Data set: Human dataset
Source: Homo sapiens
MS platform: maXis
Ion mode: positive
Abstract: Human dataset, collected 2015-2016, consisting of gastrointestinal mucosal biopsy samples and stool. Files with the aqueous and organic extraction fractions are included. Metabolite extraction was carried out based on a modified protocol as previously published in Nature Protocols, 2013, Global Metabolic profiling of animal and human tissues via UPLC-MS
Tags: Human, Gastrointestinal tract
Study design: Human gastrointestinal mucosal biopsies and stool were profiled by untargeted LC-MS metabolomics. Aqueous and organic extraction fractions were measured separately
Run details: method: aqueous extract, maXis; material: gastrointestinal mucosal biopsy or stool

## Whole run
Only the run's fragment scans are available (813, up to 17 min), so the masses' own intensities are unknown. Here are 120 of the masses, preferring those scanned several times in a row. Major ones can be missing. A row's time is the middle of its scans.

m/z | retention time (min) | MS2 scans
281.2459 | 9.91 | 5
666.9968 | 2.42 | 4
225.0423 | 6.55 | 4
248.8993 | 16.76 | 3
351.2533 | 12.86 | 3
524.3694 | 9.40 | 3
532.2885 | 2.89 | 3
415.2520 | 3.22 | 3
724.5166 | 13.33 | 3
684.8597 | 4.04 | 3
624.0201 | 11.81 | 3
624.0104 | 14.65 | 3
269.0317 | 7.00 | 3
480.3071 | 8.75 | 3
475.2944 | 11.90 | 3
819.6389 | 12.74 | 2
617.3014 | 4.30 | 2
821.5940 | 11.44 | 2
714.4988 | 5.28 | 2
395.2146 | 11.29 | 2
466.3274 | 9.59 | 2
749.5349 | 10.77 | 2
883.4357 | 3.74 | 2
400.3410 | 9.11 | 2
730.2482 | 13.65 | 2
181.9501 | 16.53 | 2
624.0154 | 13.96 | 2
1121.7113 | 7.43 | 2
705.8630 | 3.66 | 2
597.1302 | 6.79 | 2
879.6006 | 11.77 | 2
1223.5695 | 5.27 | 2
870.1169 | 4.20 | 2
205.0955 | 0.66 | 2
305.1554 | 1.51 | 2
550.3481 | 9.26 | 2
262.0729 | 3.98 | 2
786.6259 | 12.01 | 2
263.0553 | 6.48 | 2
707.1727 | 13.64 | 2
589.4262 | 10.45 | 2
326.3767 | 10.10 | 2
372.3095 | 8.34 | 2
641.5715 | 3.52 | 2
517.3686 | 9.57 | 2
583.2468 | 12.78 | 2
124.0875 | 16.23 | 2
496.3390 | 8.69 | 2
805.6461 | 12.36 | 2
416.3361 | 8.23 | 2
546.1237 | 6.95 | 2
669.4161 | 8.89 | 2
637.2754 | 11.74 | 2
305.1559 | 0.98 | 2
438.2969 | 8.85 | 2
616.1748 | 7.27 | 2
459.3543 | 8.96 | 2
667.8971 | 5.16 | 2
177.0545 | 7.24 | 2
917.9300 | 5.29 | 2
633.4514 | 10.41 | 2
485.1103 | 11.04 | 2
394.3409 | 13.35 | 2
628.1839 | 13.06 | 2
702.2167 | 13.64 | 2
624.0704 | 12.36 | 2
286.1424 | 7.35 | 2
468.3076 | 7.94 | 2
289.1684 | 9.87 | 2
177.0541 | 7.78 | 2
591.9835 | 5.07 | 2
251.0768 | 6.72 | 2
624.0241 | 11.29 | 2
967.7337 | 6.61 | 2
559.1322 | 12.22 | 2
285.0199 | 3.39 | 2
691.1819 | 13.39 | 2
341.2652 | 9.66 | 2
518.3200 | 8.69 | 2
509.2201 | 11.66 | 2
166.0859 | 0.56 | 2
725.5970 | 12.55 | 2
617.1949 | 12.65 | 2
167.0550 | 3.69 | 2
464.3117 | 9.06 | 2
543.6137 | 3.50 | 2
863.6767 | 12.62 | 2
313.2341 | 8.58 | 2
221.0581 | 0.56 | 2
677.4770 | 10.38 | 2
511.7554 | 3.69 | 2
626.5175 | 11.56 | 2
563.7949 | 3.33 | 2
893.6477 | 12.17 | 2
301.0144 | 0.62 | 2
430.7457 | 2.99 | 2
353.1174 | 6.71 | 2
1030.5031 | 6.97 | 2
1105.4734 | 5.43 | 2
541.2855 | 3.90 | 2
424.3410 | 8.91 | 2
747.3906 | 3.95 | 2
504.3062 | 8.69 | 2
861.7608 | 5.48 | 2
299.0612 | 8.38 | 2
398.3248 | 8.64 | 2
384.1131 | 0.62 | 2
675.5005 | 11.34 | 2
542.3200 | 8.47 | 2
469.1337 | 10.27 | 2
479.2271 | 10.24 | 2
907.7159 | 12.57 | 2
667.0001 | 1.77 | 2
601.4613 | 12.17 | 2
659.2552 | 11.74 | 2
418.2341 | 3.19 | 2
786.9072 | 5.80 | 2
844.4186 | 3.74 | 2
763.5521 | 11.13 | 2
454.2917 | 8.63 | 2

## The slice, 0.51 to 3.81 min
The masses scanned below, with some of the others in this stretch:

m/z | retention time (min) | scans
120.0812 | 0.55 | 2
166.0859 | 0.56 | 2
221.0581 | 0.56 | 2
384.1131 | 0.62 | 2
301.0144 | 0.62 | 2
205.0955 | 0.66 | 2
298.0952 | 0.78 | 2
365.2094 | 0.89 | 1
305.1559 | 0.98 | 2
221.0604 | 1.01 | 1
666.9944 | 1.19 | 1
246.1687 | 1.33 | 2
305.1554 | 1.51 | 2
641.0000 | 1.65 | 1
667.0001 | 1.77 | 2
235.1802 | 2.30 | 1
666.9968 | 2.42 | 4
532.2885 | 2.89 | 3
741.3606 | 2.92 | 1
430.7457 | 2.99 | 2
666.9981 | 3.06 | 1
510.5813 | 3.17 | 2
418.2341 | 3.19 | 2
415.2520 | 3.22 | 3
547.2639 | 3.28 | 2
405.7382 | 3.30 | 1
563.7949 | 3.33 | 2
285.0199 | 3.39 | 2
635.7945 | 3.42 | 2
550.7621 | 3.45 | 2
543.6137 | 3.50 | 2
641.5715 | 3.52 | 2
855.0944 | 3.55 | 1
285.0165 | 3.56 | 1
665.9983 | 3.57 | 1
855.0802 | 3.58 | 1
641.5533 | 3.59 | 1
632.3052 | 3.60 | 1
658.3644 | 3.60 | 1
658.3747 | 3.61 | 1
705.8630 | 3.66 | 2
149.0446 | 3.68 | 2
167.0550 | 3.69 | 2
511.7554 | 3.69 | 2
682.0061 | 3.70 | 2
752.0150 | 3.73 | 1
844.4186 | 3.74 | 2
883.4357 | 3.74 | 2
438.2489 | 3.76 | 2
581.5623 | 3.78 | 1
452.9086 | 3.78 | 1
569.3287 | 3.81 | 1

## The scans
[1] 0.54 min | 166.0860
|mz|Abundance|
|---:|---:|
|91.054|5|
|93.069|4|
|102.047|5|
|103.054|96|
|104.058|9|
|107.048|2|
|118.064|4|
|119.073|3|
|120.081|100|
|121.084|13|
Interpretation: Tentatively Phenylalanine, NC(Cc1ccccc1)C(=O)O (C9H11NO2, [M+H]+).
Fragment ions: 91.054 C7H7+ (loss of C2H5NO2); 93.069 C7H9+ (loss of C2H3NO2); 103.054 C8H7+ (loss of CH5NO2); 118.064 C8H8N+ (loss of CH4O2); 120.081 C8H10N+ (loss of CH2O2)
Candidates for C9H11NO2 [M+H]+, with the chance of each: Phenylalanine, NC(Cc1ccccc1)C(=O)O (67%); none of these (33%)

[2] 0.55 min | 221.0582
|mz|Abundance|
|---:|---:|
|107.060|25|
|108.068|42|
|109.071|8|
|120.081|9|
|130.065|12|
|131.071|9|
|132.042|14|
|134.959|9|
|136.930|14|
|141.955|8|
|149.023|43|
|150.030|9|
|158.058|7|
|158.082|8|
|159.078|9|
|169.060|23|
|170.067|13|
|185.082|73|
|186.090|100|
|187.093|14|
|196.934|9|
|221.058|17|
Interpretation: C10H10ClN4+; most likely C10H9ClN4 as [M+H]+. No structure assigned.
Fragment ions: 107.060 C6H7N2+ (loss of C4H3ClN2); 120.081 C8H10N+ (loss of C2ClN3); 130.065 C9H8N+ (loss of CH2ClN3); 185.082 C10H9N4+ (loss of HCl); 221.058 C10H10ClN4+ precursor
Candidates for C10H9ClN4 [M+H]+, with the chance of each: 4-N-(6-chloropyridazin-3-yl)benzene-1,4-diamine, Nc1ccc(Nc2ccc(Cl)nn2)cc1 (22%); none of these (78%)

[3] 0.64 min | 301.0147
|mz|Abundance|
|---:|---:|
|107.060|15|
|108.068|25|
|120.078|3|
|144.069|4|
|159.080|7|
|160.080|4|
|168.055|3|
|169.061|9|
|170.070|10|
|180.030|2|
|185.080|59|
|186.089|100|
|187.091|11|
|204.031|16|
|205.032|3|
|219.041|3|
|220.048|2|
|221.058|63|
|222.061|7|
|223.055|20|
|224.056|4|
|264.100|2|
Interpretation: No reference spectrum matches. Candidate ion formulas, none certain: C10H10ClN4O3S+ 0.17. Mass differences fit SO3 to 221.058.

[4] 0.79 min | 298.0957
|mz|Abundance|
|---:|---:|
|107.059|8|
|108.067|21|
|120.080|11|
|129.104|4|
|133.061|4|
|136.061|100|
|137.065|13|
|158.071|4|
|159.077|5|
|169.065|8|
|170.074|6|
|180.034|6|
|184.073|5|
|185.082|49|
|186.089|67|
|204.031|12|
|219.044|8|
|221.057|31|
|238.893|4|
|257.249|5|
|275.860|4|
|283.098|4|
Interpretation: Best ion formula, uncertain: C11H16N5O3S+. This scan alone may not settle the call.
Fragment ions: 107.059 C6H7N2+ (loss of C5H9N3O3S); 120.080 C8H10N+ (loss of C3H6N4O3S); 133.061 C4H9N2O3+ (loss of C7H7N3S); 136.061 C5H6N5+ (loss of C6H10O3S); 170.074 C7H12N3S+ (loss of C4H4N2O3); 180.034 C6H6N5S+ (loss of C5H10O3); 185.082 C10H9N4+

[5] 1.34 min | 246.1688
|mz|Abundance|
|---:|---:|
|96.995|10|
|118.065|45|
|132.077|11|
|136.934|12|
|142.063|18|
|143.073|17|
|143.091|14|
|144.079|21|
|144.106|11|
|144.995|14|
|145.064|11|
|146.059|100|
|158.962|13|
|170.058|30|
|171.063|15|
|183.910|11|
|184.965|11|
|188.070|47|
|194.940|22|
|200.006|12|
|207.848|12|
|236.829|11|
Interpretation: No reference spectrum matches. No confident formula.

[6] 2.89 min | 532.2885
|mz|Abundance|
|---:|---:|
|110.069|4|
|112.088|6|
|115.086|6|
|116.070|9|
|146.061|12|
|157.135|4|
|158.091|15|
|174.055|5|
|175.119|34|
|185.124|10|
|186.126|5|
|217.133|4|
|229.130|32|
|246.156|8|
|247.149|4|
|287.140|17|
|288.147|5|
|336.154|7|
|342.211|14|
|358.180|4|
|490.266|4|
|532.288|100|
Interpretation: Best ion formula, uncertain: C22H42N7O6S+.
Fragment ions: 112.088 C5H10N3+; 115.086 C5H11N2O+; 116.070 C5H10NO2+; 175.119 C6H15N4O2+; 186.126 C13H16N+; 217.133 C13H17N2O+; 229.130 C9H17N4O3+; 246.156 C9H20N5O3+; 336.154 C16H22N3O5+; 490.266 C21H40N5O6S+ (loss of CH2N2); 532.288 C22H42N7O6S+ precursor

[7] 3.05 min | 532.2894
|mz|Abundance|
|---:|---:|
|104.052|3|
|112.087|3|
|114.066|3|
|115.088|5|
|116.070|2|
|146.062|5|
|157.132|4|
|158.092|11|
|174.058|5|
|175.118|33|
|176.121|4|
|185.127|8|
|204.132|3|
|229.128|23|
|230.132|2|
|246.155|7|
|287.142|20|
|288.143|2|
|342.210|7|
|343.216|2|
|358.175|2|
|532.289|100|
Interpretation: Best ion formula, uncertain: C22H42N7O6S+.
Fragment ions: 104.052 C4H10NS+; 112.087 C5H10N3+; 114.066 C4H8N3O+; 116.070 C5H10NO2+; 146.062 C6H12NOS+; 157.132 C8H17N2O+; 158.092 C6H12N3O2+; 174.058 C7H12NO2S+; 175.118 C6H15N4O2+; 229.128 C9H17N4O3+; 246.155 C9H20N5O3+; 532.289 C22H42N7O6S+ precursor

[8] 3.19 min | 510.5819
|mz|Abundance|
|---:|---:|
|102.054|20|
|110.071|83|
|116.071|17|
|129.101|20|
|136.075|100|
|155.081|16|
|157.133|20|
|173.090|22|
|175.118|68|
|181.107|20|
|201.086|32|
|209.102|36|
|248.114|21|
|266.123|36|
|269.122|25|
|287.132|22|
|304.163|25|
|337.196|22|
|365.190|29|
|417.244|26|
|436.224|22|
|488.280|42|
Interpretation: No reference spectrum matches. No confident formula. By mass alone: 116.071 C5H10NO2+, 102.054 C4H8NO2+.

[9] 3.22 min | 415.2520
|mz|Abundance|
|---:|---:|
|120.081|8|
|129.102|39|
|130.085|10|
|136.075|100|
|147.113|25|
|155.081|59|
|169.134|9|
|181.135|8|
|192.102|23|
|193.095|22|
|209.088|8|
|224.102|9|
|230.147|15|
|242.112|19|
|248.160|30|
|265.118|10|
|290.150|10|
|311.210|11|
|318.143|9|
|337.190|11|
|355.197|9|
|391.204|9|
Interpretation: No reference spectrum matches. No confident formula. By mass alone: 169.134 C9H17N2O+, 120.081 C8H10N+.

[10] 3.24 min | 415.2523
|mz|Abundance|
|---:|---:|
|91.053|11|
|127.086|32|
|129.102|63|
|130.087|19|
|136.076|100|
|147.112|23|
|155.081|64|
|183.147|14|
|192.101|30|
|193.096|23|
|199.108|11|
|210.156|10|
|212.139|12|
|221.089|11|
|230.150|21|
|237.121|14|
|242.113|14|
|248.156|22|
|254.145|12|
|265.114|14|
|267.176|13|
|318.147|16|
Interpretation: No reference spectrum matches. No confident formula. By mass alone: 147.112 C6H15N2O2+, 130.087 C6H12NO2+.

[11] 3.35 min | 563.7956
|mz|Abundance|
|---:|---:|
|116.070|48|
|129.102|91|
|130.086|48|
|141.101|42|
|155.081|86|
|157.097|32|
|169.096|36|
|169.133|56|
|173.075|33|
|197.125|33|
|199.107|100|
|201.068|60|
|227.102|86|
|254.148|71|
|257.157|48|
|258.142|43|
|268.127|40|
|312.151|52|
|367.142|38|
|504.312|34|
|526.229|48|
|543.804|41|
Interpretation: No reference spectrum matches. No confident formula. By mass alone: 116.070 C5H10NO2+.

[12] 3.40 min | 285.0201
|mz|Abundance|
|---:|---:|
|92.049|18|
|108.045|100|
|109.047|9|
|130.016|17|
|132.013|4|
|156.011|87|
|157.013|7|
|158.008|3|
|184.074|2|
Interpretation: [M+H]+ of C10H9ClN4O2S, probably Sulfachloropyridazine, Nc1ccc(S(=O)(=O)Nc2ccc(Cl)nn2)cc1. Likely class: Benzene and substituted derivatives.
Fragment ions: 92.049 C6H6N+ (*c1ccc(N)cc1); 108.045 C6H6NO+ (loss of C4H4ClN3OS); 130.016 C4H5ClN3+ (*Nc1ccc(Cl)nn1); 156.011 C6H6NO2S+ (*S(=O)(=O)c1ccc(N)cc1)
Candidates for C10H9ClN4O2S [M+H]+, with the chance of each: Sulfachloropyridazine, Nc1ccc(S(=O)(=O)Nc2ccc(Cl)nn2)cc1 (78%); Sulfaclozine, Nc1ccc(S(=O)(=O)Nc2cncc(Cl)n2)cc1 (4%); none of these (18%)

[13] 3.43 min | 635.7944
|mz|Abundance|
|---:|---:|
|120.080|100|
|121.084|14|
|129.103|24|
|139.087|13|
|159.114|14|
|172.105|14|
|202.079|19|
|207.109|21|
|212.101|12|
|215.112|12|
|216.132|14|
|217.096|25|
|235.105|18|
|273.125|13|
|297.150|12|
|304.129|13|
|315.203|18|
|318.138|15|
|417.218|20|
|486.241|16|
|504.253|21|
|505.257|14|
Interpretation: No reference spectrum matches. No confident formula. By mass alone: 139.087 C7H11N2O+.

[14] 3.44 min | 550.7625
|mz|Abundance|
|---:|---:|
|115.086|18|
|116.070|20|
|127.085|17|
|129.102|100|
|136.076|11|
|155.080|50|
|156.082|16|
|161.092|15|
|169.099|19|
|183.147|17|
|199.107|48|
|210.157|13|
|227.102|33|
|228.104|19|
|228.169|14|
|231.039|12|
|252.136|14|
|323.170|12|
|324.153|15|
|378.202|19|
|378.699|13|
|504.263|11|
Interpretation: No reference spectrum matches. No confident formula. By mass alone: 116.070 C5H10NO2+, 115.086 C5H11N2O+.

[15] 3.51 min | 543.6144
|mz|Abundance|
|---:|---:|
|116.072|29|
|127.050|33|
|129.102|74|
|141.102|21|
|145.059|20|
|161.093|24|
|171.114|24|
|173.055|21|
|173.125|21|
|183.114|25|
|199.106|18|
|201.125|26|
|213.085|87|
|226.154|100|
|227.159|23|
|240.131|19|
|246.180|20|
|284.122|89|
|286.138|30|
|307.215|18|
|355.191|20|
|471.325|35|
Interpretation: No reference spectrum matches. No confident formula. By mass alone: 145.059 C5H9N2O3+.

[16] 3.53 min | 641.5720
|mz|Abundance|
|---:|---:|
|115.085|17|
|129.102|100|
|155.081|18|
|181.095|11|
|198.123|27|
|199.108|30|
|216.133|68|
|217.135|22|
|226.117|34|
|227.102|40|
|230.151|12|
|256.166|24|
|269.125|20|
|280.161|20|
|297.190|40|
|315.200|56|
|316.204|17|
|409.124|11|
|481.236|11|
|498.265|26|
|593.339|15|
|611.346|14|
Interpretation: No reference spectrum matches. No confident formula. By mass alone: 115.085 C5H11N2O+.

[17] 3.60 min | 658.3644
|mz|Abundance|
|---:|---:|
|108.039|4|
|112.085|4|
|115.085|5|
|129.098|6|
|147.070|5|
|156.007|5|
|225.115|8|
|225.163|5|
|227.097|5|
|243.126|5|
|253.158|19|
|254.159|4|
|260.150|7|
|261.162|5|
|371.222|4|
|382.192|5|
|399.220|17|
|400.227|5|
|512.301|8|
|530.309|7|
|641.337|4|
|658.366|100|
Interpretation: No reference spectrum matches. No confident formula. Mass differences fit NH3 to 641.337.

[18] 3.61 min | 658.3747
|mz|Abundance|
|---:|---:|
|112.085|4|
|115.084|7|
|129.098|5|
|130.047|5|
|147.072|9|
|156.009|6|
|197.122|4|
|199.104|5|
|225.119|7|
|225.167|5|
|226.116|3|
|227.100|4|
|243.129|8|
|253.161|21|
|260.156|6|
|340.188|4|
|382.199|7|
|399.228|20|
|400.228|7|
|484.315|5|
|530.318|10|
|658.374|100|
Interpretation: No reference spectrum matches. No confident formula.

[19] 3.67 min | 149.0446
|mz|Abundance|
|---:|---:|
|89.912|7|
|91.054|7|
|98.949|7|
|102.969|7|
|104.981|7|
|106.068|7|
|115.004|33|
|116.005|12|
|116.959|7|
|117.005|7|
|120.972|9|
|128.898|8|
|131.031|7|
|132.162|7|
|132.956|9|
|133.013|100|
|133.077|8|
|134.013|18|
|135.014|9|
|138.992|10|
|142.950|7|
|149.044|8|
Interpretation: Best ion formula, uncertain: C5H9O5+.
Fragment ions: 104.981 C2HO5+ (loss of C3H8); 133.013 C4H5O5+ (loss of CH4); 149.044 C5H9O5+ precursor

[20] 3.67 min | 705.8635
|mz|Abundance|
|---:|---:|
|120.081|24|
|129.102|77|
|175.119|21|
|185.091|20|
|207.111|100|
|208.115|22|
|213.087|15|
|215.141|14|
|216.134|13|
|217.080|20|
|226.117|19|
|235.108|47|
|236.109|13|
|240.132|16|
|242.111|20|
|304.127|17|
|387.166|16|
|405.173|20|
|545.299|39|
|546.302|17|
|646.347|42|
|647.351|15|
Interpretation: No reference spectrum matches. No confident formula. By mass alone: 120.081 C8H10N+.

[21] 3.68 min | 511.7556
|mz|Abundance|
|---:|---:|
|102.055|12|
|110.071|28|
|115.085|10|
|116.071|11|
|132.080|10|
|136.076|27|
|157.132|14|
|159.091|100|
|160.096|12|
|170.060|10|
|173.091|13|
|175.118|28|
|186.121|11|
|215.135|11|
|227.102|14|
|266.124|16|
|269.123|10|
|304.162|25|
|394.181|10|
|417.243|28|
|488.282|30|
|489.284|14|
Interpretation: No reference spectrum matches. No confident formula. By mass alone: 132.080 C9H10N+, 116.071 C5H10NO2+, 115.085 C5H11N2O+, 102.055 C4H8NO2+.

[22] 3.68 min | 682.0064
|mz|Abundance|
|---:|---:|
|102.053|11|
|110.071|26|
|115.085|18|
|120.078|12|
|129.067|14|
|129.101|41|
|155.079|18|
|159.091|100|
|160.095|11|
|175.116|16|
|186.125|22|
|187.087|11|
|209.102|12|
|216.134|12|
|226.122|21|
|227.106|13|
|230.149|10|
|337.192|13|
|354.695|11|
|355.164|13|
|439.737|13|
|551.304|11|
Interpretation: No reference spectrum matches. No confident formula. By mass alone: 115.085 C5H11N2O+.

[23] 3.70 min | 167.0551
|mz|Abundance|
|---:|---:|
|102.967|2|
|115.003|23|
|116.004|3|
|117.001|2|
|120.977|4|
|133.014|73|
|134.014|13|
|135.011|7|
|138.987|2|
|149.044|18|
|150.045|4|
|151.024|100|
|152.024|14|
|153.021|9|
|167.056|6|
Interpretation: Best ion formula, uncertain: C5H11O6+. This scan alone may not settle the call.
Fragment ions: 115.003 C4H3O4+; 133.014 C4H5O5+; 149.044 C5H9O5+ (loss of H2O); 151.024 C4H7O6+ (loss of CH4); 167.056 C5H11O6+ precursor
Candidates for C5H10O6 [M+H]+, with the chance of each: Xylonic acid, O=C(O)C(O)C(O)C(O)CO (25%); Xylan,Birch, OC1OC(O)C(O)C(O)C1O (3%); none of these (72%)

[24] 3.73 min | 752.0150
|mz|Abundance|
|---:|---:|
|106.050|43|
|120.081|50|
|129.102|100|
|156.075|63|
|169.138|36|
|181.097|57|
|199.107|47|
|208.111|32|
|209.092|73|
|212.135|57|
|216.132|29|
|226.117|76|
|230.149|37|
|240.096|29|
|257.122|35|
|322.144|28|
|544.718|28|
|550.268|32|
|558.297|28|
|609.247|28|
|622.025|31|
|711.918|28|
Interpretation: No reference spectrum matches. No confident formula. By mass alone: 120.081 C8H10N+, 106.050 C3H8NO3+.

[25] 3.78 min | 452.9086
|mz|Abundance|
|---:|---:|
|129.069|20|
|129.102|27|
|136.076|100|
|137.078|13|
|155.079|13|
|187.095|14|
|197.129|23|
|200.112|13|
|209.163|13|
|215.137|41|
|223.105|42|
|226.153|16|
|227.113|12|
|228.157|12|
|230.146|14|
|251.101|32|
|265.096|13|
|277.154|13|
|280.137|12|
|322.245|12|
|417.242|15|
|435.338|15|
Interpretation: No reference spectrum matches. No confident formula. By mass alone: 136.076 C8H10NO+.

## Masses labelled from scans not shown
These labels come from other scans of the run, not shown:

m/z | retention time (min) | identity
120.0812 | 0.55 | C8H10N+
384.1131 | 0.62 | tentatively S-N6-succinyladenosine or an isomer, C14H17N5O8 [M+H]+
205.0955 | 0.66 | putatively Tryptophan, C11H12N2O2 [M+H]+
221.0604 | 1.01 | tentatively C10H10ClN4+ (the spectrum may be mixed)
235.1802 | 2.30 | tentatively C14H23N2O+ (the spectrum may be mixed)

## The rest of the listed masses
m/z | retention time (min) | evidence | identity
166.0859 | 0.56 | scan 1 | tentatively Phenylalanine, C9H11NO2 [M+H]+
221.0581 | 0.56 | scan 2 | probably C10H9ClN4 [M+H]+
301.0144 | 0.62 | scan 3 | unknown
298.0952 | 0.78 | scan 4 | tentatively C11H16N5O3S+
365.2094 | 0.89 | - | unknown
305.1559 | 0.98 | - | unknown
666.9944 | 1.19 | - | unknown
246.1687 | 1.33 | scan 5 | unknown
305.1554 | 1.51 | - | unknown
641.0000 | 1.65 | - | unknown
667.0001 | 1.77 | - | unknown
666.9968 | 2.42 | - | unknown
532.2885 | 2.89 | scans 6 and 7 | tentatively C22H42N7O6S+
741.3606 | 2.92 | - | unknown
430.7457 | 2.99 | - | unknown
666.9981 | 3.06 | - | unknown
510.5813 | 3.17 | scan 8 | unknown
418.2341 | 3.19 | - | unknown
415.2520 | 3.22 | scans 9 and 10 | unknown
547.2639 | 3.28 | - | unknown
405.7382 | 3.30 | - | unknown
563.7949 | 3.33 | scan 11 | unknown
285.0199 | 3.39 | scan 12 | likely Sulfachloropyridazine, C10H9ClN4O2S [M+H]+, often an added standard
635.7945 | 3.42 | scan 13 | unknown
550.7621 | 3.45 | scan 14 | unknown
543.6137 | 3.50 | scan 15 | unknown
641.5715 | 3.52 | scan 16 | unknown
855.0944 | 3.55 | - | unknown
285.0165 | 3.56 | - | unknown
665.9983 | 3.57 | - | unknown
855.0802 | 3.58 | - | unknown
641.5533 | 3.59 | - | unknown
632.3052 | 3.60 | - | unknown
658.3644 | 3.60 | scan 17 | unknown
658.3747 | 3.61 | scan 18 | unknown
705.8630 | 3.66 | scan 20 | unknown
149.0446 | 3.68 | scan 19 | tentatively C5H9O5+
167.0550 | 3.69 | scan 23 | tentatively C5H11O6+
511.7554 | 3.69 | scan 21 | unknown
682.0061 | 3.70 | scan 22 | unknown
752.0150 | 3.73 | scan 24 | unknown
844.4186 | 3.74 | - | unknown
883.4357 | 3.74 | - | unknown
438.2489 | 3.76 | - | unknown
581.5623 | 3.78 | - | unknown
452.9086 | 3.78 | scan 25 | unknown
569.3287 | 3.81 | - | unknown